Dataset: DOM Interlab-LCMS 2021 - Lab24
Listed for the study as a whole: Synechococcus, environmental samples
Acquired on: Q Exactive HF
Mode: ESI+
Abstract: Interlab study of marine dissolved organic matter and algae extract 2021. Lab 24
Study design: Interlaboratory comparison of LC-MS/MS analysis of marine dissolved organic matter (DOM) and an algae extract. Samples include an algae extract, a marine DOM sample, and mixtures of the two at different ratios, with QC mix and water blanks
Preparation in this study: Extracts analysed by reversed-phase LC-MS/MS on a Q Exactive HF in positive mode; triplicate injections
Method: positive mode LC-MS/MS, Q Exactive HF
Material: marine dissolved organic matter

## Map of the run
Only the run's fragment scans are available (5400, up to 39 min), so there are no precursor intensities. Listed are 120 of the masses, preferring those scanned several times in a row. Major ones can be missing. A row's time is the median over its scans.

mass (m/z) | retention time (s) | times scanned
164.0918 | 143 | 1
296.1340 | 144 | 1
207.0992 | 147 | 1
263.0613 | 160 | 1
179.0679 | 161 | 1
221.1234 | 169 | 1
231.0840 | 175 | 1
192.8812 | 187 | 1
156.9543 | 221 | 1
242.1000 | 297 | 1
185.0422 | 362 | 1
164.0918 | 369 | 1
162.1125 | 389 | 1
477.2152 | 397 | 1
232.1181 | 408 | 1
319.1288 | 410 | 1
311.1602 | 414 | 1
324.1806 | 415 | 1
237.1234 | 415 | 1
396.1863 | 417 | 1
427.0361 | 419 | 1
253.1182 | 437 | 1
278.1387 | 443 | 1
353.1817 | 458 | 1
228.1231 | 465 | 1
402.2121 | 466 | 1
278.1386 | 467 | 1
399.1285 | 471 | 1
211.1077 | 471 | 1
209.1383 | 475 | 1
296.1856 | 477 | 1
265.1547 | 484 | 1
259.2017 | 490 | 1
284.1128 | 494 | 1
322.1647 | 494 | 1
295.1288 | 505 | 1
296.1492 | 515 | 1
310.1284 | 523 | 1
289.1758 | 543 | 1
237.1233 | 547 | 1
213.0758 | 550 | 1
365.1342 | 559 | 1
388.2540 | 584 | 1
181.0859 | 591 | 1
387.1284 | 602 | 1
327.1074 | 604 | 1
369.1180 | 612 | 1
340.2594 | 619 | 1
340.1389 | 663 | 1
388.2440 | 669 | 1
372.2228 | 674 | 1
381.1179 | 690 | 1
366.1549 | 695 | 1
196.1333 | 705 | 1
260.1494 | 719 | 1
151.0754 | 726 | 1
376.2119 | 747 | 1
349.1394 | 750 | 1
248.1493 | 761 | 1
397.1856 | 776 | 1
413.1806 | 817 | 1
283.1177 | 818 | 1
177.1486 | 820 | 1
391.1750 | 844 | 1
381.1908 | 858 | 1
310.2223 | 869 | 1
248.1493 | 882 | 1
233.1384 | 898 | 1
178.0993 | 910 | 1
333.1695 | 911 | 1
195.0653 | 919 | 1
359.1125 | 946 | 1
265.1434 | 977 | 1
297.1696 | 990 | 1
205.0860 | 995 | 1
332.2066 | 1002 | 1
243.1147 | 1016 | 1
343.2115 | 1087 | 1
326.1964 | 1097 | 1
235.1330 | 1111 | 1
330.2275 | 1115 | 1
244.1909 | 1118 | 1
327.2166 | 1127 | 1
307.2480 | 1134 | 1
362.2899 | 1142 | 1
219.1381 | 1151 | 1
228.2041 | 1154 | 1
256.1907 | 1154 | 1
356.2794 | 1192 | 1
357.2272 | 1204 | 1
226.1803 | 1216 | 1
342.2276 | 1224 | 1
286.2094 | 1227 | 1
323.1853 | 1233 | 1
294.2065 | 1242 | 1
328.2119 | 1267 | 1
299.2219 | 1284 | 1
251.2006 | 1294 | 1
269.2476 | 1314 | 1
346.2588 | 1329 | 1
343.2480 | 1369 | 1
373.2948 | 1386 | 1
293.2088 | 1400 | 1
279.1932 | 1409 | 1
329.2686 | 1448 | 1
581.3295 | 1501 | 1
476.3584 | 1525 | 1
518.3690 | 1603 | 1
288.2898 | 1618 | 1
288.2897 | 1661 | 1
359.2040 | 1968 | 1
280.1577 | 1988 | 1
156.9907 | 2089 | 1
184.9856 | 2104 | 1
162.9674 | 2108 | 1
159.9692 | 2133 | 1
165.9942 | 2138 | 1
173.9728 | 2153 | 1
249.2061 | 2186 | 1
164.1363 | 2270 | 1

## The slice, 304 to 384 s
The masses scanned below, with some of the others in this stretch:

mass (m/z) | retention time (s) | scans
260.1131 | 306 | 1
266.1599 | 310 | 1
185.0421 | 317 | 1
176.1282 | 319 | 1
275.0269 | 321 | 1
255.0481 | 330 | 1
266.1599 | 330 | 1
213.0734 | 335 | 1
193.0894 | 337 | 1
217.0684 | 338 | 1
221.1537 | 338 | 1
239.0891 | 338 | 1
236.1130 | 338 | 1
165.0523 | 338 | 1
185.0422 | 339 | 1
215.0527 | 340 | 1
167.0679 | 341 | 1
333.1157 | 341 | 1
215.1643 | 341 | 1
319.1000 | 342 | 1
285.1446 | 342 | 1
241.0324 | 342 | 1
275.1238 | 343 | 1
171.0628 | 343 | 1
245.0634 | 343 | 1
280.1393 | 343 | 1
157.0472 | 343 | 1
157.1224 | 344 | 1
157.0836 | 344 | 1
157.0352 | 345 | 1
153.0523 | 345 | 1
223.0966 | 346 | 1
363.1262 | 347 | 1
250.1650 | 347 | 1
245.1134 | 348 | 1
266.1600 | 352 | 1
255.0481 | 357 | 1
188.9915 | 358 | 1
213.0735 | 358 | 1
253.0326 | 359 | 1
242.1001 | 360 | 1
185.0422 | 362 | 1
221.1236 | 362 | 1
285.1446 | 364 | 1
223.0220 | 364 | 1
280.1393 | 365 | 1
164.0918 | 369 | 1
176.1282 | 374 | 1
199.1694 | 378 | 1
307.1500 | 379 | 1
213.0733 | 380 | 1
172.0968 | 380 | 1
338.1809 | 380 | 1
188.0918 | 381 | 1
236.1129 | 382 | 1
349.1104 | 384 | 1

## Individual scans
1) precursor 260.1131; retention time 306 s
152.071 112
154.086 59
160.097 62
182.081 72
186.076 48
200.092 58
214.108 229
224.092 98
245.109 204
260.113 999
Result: Ion C11H18NO6+, likely [M+H]+ of C11H17NO6; structure open. Confidence 0.90.
Peak formulas, by exact mass: 152.071 C8H10NO2+; 154.086 C8H12NO2+; 160.097 C7H14NO3+; 182.081 C9H12NO3+ (loss of C2H6O3); 186.076 C8H12NO4+ (loss of C3H6O2); 200.092 C9H14NO4+ (loss of C2H4O2); 214.108 C10H16NO4+ (loss of CH2O2); 224.092 C11H14NO4+ (loss of 2 H2O); 260.113 precursor

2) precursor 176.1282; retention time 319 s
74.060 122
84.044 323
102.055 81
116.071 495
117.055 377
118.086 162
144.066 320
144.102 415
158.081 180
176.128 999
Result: Ion C8H18NO3+, likely [M+H]+ of C8H17NO3; structure open. Confidence 0.87.
Peak formulas, by exact mass: 74.060 C3H8NO+; 84.044 C4H6NO+; 102.055 C4H8NO2+ (loss of C4H10O); 116.071 C5H10NO2+ (loss of C3H8O); 117.055 C5H9O3+ (loss of C3H9N); 118.086 C5H12NO2+ (loss of C3H6O); 144.102 C7H14NO2+ (loss of CH4O); 176.128 precursor

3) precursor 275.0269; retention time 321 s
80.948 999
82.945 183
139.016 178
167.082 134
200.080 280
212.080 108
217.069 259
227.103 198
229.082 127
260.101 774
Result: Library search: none. Formula: undetermined.

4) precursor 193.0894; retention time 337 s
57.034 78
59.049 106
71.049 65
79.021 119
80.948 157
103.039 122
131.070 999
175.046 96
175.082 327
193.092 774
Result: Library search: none. Formula: undetermined. Fragments with one fitting formula: 131.070 C6H11O3+, 103.039 C4H7O3+, 71.049 C4H7O+, 59.049 C3H7O+, 57.034 C3H5O+.

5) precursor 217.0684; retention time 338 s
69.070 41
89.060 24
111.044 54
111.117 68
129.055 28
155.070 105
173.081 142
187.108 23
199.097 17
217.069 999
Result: Tentative composition C7H14NaO6+. Possibly formed in the source.

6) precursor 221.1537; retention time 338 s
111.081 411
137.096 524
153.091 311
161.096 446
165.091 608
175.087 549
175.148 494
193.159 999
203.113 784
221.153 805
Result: Ion C14H21O2+, likely [M+H]+ of C14H20O2; structure open. Confidence 0.78.
Peak formulas, by exact mass: 111.081 C7H11O+; 137.096 C9H13O+ (loss of C5H8O); 153.091 C9H13O2+ (loss of C5H8); 161.096 C11H13O+ (loss of C3H8O); 165.091 C10H13O2+ (loss of C4H8); 175.148 C13H19+ (loss of CH2O2); 193.159 C13H21O+ (loss of CO); 221.153 precursor
Candidates for C14H20O2 [M+H]+, with the chance of each: 2,6-Di-tert-butyl-1,4-benzoquinone, CC(C)(C)C1=CC(=O)C=C(C(C)(C)C)C1=O, p=6%; 3,5-Di-tert-butyl-o-benzoquinone, CC(C)(C)C1=CC(=O)C(=O)C(C(C)(C)C)=C1, p=6%; other, p=88%

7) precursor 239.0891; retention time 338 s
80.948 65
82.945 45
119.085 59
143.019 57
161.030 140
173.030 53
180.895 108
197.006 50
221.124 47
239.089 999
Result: Tentative composition C10H16NaO5+. Another ion of the same compound would help confirm this.

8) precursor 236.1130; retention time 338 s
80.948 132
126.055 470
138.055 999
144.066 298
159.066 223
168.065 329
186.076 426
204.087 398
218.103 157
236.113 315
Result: Ion C9H18NO6+, likely [M+H]+ of C9H17NO6; structure open. Confidence 0.96.
Peak formulas, by exact mass: 126.055 C6H8NO2+; 138.055 C7H8NO2+; 144.066 C6H10NO3+ (loss of C3H8O3); 159.066 C7H11O4+ (loss of C2H7NO2); 168.065 C8H10NO3+; 186.076 C8H12NO4+; 204.087 C8H14NO5+ (loss of CH4O); 218.103 C9H16NO5+ (loss of H2O); 236.113 precursor
Candidates for C9H17NO6 [M+H]+, with the chance of each: COC1C(O)C(CO)OC(O)C1NC(C)=O, p=13%; Methyl 2-acetamido-2-deoxy-glucopyranoside, COC1OC(CO)C(O)C(O)C1NC(C)=O, p=10%; other, p=77%

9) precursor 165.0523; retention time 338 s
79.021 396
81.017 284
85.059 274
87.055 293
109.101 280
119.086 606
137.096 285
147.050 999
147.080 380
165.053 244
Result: Tentative composition C7H10NaO3+. Another ion of the same compound would help confirm this.

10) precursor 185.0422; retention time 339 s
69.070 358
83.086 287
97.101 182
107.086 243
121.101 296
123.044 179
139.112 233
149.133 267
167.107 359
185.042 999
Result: Composition C6H10NaO5+; not identified further.

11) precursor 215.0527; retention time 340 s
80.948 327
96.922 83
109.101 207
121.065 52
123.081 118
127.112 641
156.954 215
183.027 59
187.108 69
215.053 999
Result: Tentative composition C7H12NaO6+.

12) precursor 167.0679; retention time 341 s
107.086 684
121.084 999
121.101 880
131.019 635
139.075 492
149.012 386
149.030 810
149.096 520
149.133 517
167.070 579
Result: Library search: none. Formula: undetermined.

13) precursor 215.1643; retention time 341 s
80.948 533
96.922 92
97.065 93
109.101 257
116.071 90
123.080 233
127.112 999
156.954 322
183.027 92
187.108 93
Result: Tentative composition C12H23O3+. Confidence 0.59.
Peak formulas, by exact mass: 97.065 C6H9O+; 109.101 C8H13+; 127.112 C8H15O+ (loss of C4H8O2)

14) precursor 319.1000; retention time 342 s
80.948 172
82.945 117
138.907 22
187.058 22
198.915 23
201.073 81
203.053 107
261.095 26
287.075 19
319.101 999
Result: Ion C11H20NaO9+, likely [M+Na]+ of C11H20O9; structure open.

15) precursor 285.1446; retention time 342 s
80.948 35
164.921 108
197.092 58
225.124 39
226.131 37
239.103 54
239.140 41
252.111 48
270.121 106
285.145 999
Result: Tentative composition C13H21N2O5+. Confidence 0.67.
Peak formulas, by exact mass: 197.092 C9H13N2O3+ (loss of C4H8O2); 225.124 C11H17N2O3+ (loss of C2H4O2); 226.131 C11H18N2O3+•; 239.103 C11H15N2O4+ (loss of C2H6O); 239.140 C12H19N2O3+ (loss of CH2O2); 252.111 C12H16N2O4+•; 270.121 C12H18N2O5+•; 285.145 precursor

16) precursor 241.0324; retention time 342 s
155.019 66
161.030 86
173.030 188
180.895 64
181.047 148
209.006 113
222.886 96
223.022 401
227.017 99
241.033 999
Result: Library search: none. Formula: undetermined. Neutral losses: H2O to 223.022, CH4O to 209.006.

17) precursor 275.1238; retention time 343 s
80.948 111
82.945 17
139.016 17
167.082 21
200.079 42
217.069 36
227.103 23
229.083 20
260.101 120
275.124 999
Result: Ion C11H19N2O6+, likely [M+H]+ of C11H18N2O6; structure open. Confidence 0.94.
Peak formulas, by exact mass: 167.082 C8H11N2O2+; 200.079 C8H12N2O4+•; 227.103 C10H15N2O4+ (loss of CH4O2); 229.083 C9H13N2O5+ (loss of C2H6O); 260.101 C10H16N2O6+•; 275.124 precursor

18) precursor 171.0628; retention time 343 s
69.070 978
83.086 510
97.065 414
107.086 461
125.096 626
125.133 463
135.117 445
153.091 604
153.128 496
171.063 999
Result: Ion C6H12NaO4+, likely [M+Na]+ of C6H12O4; structure open.

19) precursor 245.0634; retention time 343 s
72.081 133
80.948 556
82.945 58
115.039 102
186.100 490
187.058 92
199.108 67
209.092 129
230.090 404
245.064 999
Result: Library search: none. Formula: undetermined. Fragments with one fitting formula: 115.039 C5H7O3+.

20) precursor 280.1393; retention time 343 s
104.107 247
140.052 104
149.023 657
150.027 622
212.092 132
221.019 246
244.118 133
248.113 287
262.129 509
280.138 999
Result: Tentative composition C11H22NO7+. Confidence 0.71.
Peak formulas, by exact mass: 104.107 C5H14NO+; 149.023 C8H5O3+; 212.092 C10H14NO4+; 244.118 C11H18NO5+ (loss of 2 H2O); 248.113 C10H18NO6+ (loss of CH4O); 262.129 C11H20NO6+ (loss of H2O); 280.138 precursor

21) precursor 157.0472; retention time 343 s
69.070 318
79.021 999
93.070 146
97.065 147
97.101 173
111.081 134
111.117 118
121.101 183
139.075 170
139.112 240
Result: Tentative composition C5H10NaO4+. Some main peaks are unassigned, so the spectrum may be mixed.

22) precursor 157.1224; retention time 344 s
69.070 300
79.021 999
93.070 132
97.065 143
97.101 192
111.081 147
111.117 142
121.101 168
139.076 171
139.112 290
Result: Ion C9H17O2+, likely [M+H]+ of C9H16O2; structure open. Confidence 0.95.
Peak formulas, by exact mass: 69.070 C5H9+ (loss of C4H8O2); 93.070 C7H9+; 97.065 C6H9O+ (loss of C3H8O); 97.101 C7H13+ (loss of C2H4O2); 111.081 C7H11O+ (loss of C2H6O); 111.117 C8H15+ (loss of CH2O2); 121.101 C9H13+ (loss of 2 H2O); 139.112 C9H15O+ (loss of H2O)
Candidates for C9H16O2 [M+H]+, with the chance of each: Delta-nonalactone, CCCCC1CCCC(=O)O1, p=10%; other, p=90%

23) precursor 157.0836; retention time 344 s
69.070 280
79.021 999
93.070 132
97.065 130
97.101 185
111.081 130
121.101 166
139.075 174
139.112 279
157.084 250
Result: Ion C6H14NaO3+, likely [M+Na]+ of C6H14O3; structure open. Some main peaks are unassigned, so the spectrum may be mixed.

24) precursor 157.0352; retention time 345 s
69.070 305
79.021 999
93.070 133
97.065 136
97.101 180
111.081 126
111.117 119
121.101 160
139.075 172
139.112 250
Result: Tentative composition C4H13O2S2+. Some main peaks are unassigned, so the spectrum may be mixed.

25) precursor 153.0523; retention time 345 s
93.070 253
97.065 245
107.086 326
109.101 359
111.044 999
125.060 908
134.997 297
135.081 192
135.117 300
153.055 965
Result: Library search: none. Formula: undetermined. Fragments with one fitting formula: 111.044 C6H7O2+, 97.065 C6H9O+.

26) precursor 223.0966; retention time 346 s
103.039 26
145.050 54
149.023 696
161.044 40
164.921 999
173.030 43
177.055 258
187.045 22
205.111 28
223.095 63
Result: Composition C12H15O4+; not identified further. Some main peaks are unassigned, so the spectrum may be mixed.

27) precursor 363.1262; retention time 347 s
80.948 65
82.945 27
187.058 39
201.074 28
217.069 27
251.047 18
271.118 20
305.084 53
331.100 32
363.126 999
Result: Ion C13H24NaO10+, likely [M+Na]+ of C13H24O10; structure open. Confidence 0.95.
Peak formulas, by exact mass: 187.058 C6H12NaO5+; 201.074 C7H14NaO5+; 217.069 C7H14NaO6+; 271.118 C13H19O6+; 305.084 C10H18NaO9+ (loss of C3H6O); 331.100 C12H20NaO9+ (loss of CH4O); 363.126 precursor

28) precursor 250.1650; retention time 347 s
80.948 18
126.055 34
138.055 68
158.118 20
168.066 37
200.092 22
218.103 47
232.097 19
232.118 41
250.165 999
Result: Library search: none. Formula: undetermined. Fragments with one fitting formula: 158.118 C8H16NO2+.

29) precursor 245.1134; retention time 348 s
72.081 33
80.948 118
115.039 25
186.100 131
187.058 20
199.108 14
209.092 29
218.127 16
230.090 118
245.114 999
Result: Likely palythine, COC1C(=N)CC(O)(CO)CC1=NCC(=O)O (C10H16N2O5, [M+H]+). Confidence 0.84.
Peak formulas, by exact mass: 72.081 C4H10N+; 115.039 C5H7O3+; 199.108 C9H15N2O3+ (loss of CH2O2); 209.092 C10H13N2O3+ (loss of 2 H2O); 230.090 C9H14N2O5+•; 245.114 precursor
Candidates for C10H16N2O5 [M+H]+, with the chance of each: palythine, COC1C(=N)CC(O)(CO)CC1=NCC(=O)O, p=84%; other, p=16%

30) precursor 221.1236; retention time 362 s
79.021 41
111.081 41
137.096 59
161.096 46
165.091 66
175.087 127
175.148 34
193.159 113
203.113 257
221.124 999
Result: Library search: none. Formula: undetermined. Neutral losses: H2O to 203.113.

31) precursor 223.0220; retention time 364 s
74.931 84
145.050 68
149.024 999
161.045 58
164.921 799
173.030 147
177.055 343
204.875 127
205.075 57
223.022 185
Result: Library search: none. Formula: undetermined.

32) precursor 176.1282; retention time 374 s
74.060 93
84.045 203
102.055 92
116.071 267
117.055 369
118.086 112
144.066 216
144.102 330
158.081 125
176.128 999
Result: Ion C8H18NO3+, likely [M+H]+ of C8H17NO3; structure open. Confidence 0.92.
Peak formulas, by exact mass: 74.060 C3H8NO+; 84.045 C4H6NO+; 102.055 C4H8NO2+ (loss of C4H10O); 116.071 C5H10NO2+ (loss of C3H8O); 117.055 C5H9O3+ (loss of C3H9N); 118.086 C5H12NO2+ (loss of C3H6O); 144.102 C7H14NO2+ (loss of CH4O); 176.128 precursor

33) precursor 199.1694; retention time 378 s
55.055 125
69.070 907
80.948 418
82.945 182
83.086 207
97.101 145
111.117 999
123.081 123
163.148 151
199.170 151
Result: Ion C12H23O2+, likely [M+H]+ of C12H22O2; structure open. Confidence 0.84.
Peak formulas, by exact mass: 55.055 C4H7+; 69.070 C5H9+; 83.086 C6H11+; 97.101 C7H13+; 111.117 C8H15+ (loss of C4H8O2); 163.148 C12H19+ (loss of 2 H2O); 199.170 precursor
Candidates for C12H22O2 [M+H]+, with the chance of each: 5-Dodecanolide, CCCCCCCC1CCCC(=O)O1, p=13%; [(Z)-oct-4-enyl] 2-methylpropanoate, CCCC=CCCCOC(=O)C(C)C, p=6%; other, p=81%

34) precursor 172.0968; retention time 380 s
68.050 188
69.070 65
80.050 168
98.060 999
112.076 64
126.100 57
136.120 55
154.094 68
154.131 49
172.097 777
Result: Composition C8H14NO3+; not identified further. Confidence 1.00.
Peak formulas, by exact mass: 68.050 C4H6N+; 69.070 C5H9+; 80.050 C5H6N+ (loss of C3H8O3); 98.060 C5H8NO+ (loss of C3H6O2); 112.076 C6H10NO+ (loss of C2H4O2); 172.097 precursor

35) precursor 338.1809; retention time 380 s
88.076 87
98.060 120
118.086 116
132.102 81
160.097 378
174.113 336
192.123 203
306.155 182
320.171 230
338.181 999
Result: Ion C14H28NO8+, likely [M+H]+ of C14H27NO8; structure open. Confidence 0.83.
Peak formulas, by exact mass: 88.076 C4H10NO+; 98.060 C5H8NO+; 118.086 C5H12NO2+; 132.102 C6H14NO2+; 160.097 C7H14NO3+; 174.113 C8H16NO3+; 192.123 C8H18NO4+; 306.155 C13H24NO7+ (loss of CH4O); 320.171 C14H26NO7+ (loss of H2O); 338.181 precursor

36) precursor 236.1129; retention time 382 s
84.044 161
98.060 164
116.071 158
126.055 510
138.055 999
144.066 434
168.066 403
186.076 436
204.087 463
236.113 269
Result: Ion C9H18NO6+, likely [M+H]+ of C9H17NO6; structure open. Confidence 0.95. Class: Organooxygen compounds.
Peak formulas, by exact mass: 84.044 C4H6NO+; 98.060 C5H8NO+; 116.071 C5H10NO2+; 126.055 C6H8NO2+; 138.055 C7H8NO2+; 144.066 C6H10NO3+ (loss of C3H8O3); 168.066 C8H10NO3+; 186.076 C8H12NO4+; 204.087 C8H14NO5+ (loss of CH4O); 236.113 precursor
Candidates for C9H17NO6 [M+H]+, with the chance of each: COC1C(O)C(CO)OC(O)C1NC(C)=O, p=13%; Methyl 2-acetamido-2-deoxy-glucopyranoside, COC1OC(CO)C(O)C(O)C1NC(C)=O, p=10%; other, p=77%

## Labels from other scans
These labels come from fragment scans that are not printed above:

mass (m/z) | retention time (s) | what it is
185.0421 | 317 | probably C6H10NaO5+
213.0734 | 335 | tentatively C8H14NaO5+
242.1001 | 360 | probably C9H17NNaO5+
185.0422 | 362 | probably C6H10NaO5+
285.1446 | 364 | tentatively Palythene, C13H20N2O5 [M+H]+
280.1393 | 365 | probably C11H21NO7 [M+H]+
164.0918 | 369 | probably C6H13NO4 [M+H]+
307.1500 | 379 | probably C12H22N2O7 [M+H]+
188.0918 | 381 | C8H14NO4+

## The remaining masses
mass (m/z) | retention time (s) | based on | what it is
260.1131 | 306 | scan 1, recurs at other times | probably C11H17NO6 [M+H]+ (perhaps background, or a peak's tail)
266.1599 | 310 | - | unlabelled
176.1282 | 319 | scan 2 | probably C8H17NO3 [M+H]+
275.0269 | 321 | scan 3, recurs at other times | unlabelled (perhaps background, or a peak's tail)
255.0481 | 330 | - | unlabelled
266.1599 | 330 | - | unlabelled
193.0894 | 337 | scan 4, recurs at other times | unlabelled (perhaps background, or a peak's tail)
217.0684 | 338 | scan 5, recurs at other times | tentatively C7H14NaO6+ (perhaps background, or a peak's tail)
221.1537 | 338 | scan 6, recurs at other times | probably C14H20O2 [M+H]+ (perhaps background, or a peak's tail)
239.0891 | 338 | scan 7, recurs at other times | tentatively C10H16NaO5+ (perhaps background, or a peak's tail)
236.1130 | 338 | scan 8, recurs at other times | probably C9H17NO6 [M+H]+ (perhaps background, or a peak's tail)
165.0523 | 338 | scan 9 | tentatively C7H10NaO3+
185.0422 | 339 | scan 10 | probably C6H10NaO5+
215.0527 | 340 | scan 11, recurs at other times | tentatively C7H12NaO6+ (perhaps background, or a peak's tail)
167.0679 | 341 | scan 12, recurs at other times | unlabelled (perhaps background, or a peak's tail)
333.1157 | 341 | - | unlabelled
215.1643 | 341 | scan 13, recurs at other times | tentatively C12H23O3+ (perhaps background, or a peak's tail)
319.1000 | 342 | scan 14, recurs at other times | probably C11H20O9 [M+Na]+ (perhaps background, or a peak's tail)
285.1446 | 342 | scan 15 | tentatively C13H21N2O5+
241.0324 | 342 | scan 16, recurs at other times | unlabelled (perhaps background, or a peak's tail)
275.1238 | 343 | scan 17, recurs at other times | probably C11H18N2O6 [M+H]+ (perhaps background, or a peak's tail)
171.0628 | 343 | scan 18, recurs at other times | probably C6H12O4 [M+Na]+ (perhaps background, or a peak's tail)
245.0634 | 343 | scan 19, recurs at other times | unlabelled (perhaps background, or a peak's tail)
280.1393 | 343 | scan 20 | tentatively C11H22NO7+
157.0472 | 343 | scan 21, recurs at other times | tentatively C5H10NaO4+ (the spectrum may be mixed) (perhaps background, or a peak's tail)
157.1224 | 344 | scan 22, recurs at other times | probably C9H16O2 [M+H]+ (perhaps background, or a peak's tail)
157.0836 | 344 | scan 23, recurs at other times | probably C6H14O3 [M+Na]+ (the spectrum may be mixed) (perhaps background, or a peak's tail)
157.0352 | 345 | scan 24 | tentatively C4H13O2S2+ (the spectrum may be mixed)
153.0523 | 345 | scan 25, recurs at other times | unlabelled (perhaps background, or a peak's tail)
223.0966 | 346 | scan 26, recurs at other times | probably C12H15O4+ (the spectrum may be mixed) (perhaps background, or a peak's tail)
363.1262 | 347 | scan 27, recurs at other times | probably C13H24O10 [M+Na]+ (perhaps background, or a peak's tail)
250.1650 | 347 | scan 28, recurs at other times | unlabelled (perhaps background, or a peak's tail)
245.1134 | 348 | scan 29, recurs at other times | likely palythine, C10H16N2O5 [M+H]+ (perhaps background, or a peak's tail)
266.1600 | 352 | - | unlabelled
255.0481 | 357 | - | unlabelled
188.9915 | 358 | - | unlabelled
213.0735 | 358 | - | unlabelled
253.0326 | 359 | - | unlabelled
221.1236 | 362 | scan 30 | unlabelled
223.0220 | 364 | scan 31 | unlabelled
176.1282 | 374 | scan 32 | probably C8H17NO3 [M+H]+
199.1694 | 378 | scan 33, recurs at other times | probably C12H22O2 [M+H]+ (perhaps background, or a peak's tail)
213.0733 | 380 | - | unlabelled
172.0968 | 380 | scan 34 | C8H14NO3+
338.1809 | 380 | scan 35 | probably C14H27NO8 [M+H]+
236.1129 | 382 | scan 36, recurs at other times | probably C9H17NO6 [M+H]+ (perhaps background, or a peak's tail)
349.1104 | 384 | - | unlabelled